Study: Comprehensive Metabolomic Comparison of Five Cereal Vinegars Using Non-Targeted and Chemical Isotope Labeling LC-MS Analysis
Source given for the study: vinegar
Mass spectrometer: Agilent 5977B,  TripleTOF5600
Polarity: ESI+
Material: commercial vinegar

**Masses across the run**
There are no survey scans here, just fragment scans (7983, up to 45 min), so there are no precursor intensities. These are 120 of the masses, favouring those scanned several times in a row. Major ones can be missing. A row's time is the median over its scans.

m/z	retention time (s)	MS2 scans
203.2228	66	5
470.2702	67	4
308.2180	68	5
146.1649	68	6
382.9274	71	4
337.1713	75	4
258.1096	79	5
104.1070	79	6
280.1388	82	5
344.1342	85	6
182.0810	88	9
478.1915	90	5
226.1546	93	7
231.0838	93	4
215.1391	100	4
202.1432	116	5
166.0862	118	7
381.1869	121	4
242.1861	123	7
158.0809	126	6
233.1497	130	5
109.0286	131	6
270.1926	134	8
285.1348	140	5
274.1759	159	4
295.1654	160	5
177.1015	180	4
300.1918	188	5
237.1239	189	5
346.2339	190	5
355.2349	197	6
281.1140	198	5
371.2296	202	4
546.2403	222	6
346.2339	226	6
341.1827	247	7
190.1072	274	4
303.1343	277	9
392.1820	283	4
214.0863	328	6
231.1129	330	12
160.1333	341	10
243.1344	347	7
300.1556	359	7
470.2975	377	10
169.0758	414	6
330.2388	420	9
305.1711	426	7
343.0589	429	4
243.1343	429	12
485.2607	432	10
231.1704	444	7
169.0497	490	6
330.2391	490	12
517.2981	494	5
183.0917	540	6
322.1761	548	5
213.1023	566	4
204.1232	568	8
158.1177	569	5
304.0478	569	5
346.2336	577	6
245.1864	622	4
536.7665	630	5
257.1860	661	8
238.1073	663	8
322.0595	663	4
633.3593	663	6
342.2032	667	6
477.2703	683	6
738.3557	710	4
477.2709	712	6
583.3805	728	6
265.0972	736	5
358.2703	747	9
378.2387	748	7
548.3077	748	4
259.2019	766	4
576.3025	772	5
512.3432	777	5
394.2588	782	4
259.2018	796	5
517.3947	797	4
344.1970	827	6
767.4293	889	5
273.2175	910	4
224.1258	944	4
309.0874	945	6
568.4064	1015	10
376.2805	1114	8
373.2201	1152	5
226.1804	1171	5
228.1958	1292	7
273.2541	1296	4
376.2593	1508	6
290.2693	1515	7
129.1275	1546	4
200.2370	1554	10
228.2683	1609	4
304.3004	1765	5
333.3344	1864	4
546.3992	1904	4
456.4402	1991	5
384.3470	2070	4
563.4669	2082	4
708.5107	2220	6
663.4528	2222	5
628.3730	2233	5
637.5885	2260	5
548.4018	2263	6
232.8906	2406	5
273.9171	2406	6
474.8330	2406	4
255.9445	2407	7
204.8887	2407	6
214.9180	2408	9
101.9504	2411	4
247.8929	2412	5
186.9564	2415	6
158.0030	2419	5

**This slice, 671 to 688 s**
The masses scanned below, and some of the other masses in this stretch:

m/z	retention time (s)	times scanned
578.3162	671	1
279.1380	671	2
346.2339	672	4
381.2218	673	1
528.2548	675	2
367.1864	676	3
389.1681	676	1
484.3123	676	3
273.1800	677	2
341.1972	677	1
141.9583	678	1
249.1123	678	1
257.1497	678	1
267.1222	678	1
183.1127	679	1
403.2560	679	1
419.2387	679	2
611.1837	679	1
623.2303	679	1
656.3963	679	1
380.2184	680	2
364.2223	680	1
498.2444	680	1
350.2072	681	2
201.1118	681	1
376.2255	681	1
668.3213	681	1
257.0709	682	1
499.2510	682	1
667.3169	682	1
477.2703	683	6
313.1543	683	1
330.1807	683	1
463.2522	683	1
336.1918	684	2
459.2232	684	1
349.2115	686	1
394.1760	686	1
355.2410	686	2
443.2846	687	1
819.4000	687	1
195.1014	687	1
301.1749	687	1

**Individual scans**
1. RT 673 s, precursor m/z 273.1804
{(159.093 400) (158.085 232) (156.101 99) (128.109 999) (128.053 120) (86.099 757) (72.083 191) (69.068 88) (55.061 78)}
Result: Assigned product ions: 159.093 C10H11N2+, 156.101 C8H14NO2+. Ion C13H25N2O4+, likely [M+H]+ of C13H24N2O4; structure open.

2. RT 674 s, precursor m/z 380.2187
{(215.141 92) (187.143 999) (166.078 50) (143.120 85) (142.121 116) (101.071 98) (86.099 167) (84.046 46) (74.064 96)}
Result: Ion formula C19H30N3O5+; adduct and structure open. A better scan would help confirm this.

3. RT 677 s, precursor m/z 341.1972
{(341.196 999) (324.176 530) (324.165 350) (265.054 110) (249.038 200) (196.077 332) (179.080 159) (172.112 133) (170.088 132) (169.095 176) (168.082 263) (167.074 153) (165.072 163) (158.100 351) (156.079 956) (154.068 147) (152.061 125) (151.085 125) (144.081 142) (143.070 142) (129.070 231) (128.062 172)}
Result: Peaks explained: 196.077 C13H10NO+, 168.082 C12H10N+, 144.081 C10H10N+, 129.070 C10H9+. Ion formula probably C19H25N4O2+.

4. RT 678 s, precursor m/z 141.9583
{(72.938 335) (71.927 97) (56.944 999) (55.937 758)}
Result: Likely inorganic or metal-containing ion. Confidence 0.80.

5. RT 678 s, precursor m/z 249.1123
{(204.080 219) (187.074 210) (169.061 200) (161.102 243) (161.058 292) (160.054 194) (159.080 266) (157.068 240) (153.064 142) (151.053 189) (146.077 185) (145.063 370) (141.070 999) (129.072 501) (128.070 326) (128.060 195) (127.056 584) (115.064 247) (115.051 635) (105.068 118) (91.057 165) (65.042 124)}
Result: Fragment formulas: 159.080 C11H11O+, 141.070 C11H9+. Ion formula C14H17O4+; adduct and structure open. Some main peaks are unassigned, so the spectrum may be mixed.

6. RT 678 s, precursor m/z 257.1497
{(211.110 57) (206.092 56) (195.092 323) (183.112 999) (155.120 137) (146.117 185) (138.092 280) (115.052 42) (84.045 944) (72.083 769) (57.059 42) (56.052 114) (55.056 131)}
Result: Ion formula probably C12H21N2O4+. Another ion of the same compound would help confirm this. Confidence 0.56.

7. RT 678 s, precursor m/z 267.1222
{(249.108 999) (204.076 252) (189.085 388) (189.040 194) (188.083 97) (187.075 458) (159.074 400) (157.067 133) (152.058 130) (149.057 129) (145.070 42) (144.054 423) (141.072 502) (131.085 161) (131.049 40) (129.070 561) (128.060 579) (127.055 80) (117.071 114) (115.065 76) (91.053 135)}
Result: Assigned product ions: 187.075 C12H11O2+, 131.085 C10H11+, 129.070 C10H9+, 91.053 C7H7+. Ion formula probably C14H19O5+. Some main peaks are unassigned, so the spectrum may be mixed.

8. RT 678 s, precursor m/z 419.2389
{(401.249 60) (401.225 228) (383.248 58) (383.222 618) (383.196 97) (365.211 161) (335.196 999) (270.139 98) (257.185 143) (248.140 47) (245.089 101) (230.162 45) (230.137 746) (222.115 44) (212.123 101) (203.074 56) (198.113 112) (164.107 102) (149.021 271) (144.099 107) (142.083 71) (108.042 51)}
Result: Losses from the precursor: C6H10O5 to 257.185. Ion formula probably C19H35N2O8+. A better scan would help confirm this.

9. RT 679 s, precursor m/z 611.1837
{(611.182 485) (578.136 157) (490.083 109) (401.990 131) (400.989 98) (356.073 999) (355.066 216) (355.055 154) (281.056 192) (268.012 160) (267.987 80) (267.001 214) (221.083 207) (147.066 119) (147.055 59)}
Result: Tentative formulas, best first: C28H32N2NaO12+, score 0.24. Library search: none.

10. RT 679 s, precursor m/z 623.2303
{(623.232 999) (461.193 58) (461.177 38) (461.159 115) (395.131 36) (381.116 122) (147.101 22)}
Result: Losses from the precursor: C6H10O5 to 461.177. Tentative formulas, best first: C23H44O17P+, score 0.20; C28H40NaO14+, score 0.14. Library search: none.

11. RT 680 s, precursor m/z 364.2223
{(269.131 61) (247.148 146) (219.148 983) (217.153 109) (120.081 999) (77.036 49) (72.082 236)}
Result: Fragment formulas: 269.131 C16H17N2O2+, 120.081 C8H10N+, 72.082 C4H10N+. Tentatively Val-Phe-Val, CC(C)C(N)C(=O)NC(Cc1ccccc1)C(=O)NC(C(=O)O)C(C)C or a related isomer (C19H29N3O4, [M+H]+). Confidence 0.52. Class: Polypeptides.

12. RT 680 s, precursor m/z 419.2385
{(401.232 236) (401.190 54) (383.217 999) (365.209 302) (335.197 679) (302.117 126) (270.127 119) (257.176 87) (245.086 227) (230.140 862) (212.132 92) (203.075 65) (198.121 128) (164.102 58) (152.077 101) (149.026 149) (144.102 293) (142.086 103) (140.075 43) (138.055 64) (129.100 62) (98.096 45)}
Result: Losses from the precursor: 2 H2O to 383.217, 3 H2O to 365.209. Fragment formulas: 383.217 C19H31N2O6+, 230.140 C11H20NO4+. Ion C19H35N2O8+, likely [M+H]+ of C19H34N2O8; structure open. Confidence 0.74. Class: Carboxylic acids and derivatives.

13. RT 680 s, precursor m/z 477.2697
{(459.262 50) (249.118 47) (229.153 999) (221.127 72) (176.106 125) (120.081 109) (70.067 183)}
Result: Assigned ions: 459.262 C24H35N4O5+, 176.106 C11H14NO+, 120.081 C8H10N+. Ion C24H37N4O6+, likely [M+H]+ of C24H36N4O6; structure open.

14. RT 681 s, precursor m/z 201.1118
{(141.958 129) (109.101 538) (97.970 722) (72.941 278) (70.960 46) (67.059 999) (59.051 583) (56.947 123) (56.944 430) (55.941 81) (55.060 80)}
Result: Ion formula probably C10H17O4+. Some main peaks are unassigned, so the spectrum may be mixed.

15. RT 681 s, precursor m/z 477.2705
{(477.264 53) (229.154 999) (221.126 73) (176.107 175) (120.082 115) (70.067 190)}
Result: Peaks explained: 229.154 C11H21N2O3+, 176.107 C11H14NO+. Ion C24H37N4O6+, likely [M+H]+ of C24H36N4O6; structure open. Confidence 0.99.
Chance of each structure for C24H36N4O6 [M+H]+:
- CC(C)CC(NC(=O)C1CCCN1C(=O)C(NC(=O)C(N)Cc1ccccc1)C(C)O)C(=O)O (in silico) 0.09
- CCC(C)C(NC(=O)C1CCCN1C(=O)C(NC(=O)C(N)Cc1ccccc1)C(C)O)C(=O)O (in silico) 0.06
- other 0.85

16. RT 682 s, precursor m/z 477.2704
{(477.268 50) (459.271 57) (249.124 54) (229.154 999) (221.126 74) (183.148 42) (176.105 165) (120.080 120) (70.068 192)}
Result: Assigned ions: 229.154 C11H21N2O3+, 120.080 C8H10N+. Ion C24H37N4O6+, likely [M+H]+ of C24H36N4O6; structure open. Confidence 0.99.
Chance of each structure for C24H36N4O6 [M+H]+:
- CC(C)CC(NC(=O)C1CCCN1C(=O)C(NC(=O)C(N)Cc1ccccc1)C(C)O)C(=O)O (in silico) 0.09
- CCC(C)C(NC(=O)C1CCCN1C(=O)C(NC(=O)C(N)Cc1ccccc1)C(C)O)C(=O)O (in silico) 0.06
- other 0.85

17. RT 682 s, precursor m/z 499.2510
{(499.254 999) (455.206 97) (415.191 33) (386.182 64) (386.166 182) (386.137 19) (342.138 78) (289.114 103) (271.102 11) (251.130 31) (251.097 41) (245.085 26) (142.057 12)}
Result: Elutes with scan 13, and together they fit one molecule, C24H36N4O6, as [M+H]+ there and [M+Na]+ here. That would make the ion C24H36N4NaO6+.

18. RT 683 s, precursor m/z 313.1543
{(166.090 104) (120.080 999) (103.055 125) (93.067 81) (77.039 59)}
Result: [M+H]+ of C18H20N2O3: Phe-Phe, NC(Cc1ccccc1)C(=O)NC(Cc1ccccc1)C(=O)O, or an isomer much like it. Confidence 0.95. Class: Carboxylic acids and derivatives.
Chance of each structure for C18H20N2O3 [M+H]+:
- Phe-Phe, NC(Cc1ccccc1)C(=O)NC(Cc1ccccc1)C(=O)O 0.48
- other 0.52

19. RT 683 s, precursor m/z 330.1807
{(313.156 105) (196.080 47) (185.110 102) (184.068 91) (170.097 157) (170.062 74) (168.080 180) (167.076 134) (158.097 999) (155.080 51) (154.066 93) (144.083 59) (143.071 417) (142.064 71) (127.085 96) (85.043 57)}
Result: Elutes with scan 18, and together they fit one molecule, C18H20N2O3, as [M+H]+ there and [M+NH4]+ here. The ion is then C18H24N3O3+.
Chance of each structure for C18H23N3O3 [M+H]+:
- CC1NC(C(=O)NC(C(=O)O)C(C)C)Cc2c1[nH]c1ccccc21 (in silico) 0.13
- other 0.87

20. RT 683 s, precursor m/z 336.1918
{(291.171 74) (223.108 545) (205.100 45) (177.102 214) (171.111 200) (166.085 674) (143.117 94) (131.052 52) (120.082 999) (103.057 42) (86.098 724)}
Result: Assigned ions: 120.082 C8H10N+, 86.098 C5H12N+. Tentatively Ile-Gly-Phe, CCC(C)C(N)C(=O)NCC(=O)NC(Cc1ccccc1)C(=O)O or a related isomer (C17H25N3O4, [M+H]+). Confidence 0.58.

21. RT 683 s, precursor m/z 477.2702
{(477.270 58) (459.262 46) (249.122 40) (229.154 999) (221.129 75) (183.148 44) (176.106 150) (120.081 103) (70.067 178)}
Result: Fragments: 459.262 C24H35N4O5+, 229.154 C11H21N2O3+, 221.129 C12H17N2O2+, 120.081 C8H10N+. Ion C24H37N4O6+, likely [M+H]+ of C24H36N4O6; structure open. Confidence 0.99.
Chance of each structure for C24H36N4O6 [M+H]+:
- CC(C)CC(NC(=O)C1CCCN1C(=O)C(NC(=O)C(N)Cc1ccccc1)C(C)O)C(=O)O (in silico) 0.09
- CCC(C)C(NC(=O)C1CCCN1C(=O)C(NC(=O)C(N)Cc1ccccc1)C(C)O)C(=O)O (in silico) 0.06
- other 0.85

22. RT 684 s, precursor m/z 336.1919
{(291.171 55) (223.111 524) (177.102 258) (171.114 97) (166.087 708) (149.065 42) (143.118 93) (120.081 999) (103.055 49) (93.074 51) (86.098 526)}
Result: Assigned ions: 291.171 C16H23N2O3+, 177.102 C10H13N2O+, 171.114 C8H15N2O2+, 166.087 C9H12NO2+, 143.118 C7H15N2O+, 120.081 C8H10N+. Tentatively Ile-Gly-Phe, CCC(C)C(N)C(=O)NCC(=O)NC(Cc1ccccc1)C(=O)O or a related isomer (C17H25N3O4, [M+H]+). Confidence 0.58.

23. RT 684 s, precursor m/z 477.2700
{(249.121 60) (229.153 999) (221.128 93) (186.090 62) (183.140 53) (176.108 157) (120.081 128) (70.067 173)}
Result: Fragments: 176.108 C11H14NO+, 120.081 C8H10N+. Ion C24H37N4O6+, likely [M+H]+ of C24H36N4O6; structure open.

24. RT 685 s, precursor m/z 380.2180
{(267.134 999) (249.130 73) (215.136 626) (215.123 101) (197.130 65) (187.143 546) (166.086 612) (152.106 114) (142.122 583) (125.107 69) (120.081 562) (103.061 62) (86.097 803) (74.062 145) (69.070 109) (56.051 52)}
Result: Peaks explained: 267.134 C13H19N2O4+, 166.086 C9H12NO2+, 86.097 C5H12N+. Tentatively Ile-Thr-Phe, CCC(C)C(N)C(=O)NC(C(=O)NC(Cc1ccccc1)C(=O)O)C(C)O or a related isomer (C19H29N3O5, [M+H]+). Confidence 0.57. Class: Polypeptides.

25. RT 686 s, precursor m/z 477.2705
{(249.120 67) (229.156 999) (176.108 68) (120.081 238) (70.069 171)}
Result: Assigned product ions: 249.120 C8H17N4O5+, 229.156 C11H21N2O3+, 176.108 C11H14NO+, 120.081 C8H10N+. Ion formula C24H37N4O6+; adduct and structure open. Confidence 1.00.

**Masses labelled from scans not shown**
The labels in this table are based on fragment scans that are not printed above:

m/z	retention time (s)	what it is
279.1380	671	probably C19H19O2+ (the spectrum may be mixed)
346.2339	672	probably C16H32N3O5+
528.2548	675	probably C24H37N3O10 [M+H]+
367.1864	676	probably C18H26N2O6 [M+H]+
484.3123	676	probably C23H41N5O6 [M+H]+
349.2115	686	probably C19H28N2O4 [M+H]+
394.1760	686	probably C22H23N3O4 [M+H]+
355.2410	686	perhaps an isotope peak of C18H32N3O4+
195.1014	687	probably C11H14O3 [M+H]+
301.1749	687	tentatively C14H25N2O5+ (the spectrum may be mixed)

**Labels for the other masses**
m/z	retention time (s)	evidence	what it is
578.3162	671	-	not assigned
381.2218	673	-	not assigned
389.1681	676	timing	probably [M+Na]+ of the molecule that gives 367.1864 (C18H26N2O6)
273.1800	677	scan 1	probably C13H24N2O4 [M+H]+
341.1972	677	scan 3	tentatively C19H25N4O2+
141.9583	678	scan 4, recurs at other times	probably an inorganic or metal-containing ion (perhaps background, or a peak's tail)
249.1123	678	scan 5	probably C14H17O4+ (the spectrum may be mixed)
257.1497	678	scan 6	tentatively C12H21N2O4+
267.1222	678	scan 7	tentatively C14H19O5+ (the spectrum may be mixed)
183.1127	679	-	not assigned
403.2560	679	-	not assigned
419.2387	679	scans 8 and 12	probably C19H34N2O8 [M+H]+
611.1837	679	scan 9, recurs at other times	not assigned (perhaps background, or a peak's tail)
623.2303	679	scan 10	not assigned
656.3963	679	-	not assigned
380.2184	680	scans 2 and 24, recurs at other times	tentatively Ile-Thr-Phe or an isomer, C19H29N3O5 [M+H]+ (perhaps background, or a peak's tail)
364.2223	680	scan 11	tentatively Val-Phe-Val or an isomer, C19H29N3O4 [M+H]+
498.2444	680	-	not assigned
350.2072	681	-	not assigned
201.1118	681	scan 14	tentatively C10H17O4+ (the spectrum may be mixed)
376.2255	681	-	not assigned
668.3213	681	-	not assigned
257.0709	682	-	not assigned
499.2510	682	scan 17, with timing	probably [M+Na]+ of the molecule that gives 477.2703 (C24H36N4O6)
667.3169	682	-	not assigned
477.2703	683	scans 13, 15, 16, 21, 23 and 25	probably C24H36N4O6 [M+H]+
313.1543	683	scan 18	Phe-Phe or an isomer, C18H20N2O3 [M+H]+
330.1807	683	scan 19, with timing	probably [M+NH4]+ of the molecule that gives 313.1543 (Phe-Phe or an isomer)
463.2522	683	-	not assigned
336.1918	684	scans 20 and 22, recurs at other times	tentatively Ile-Gly-Phe or an isomer, C17H25N3O4 [M+H]+ (perhaps background, or a peak's tail)
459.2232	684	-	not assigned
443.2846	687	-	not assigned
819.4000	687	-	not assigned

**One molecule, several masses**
- At 676 s, 2 masses probably come from one molecule, C18H26N2O6: 367.1864 [M+H]+ and 389.1681 [M+Na]+.
- At 683 s, 2 masses probably come from one molecule, C24H36N4O6: 477.2703 [M+H]+ and 499.2510 [M+Na]+.
- At 683 s, 2 masses probably come from one molecule, Phe-Phe or an isomer (C18H20N2O3): 313.1543 [M+H]+ and 330.1807 [M+NH4]+.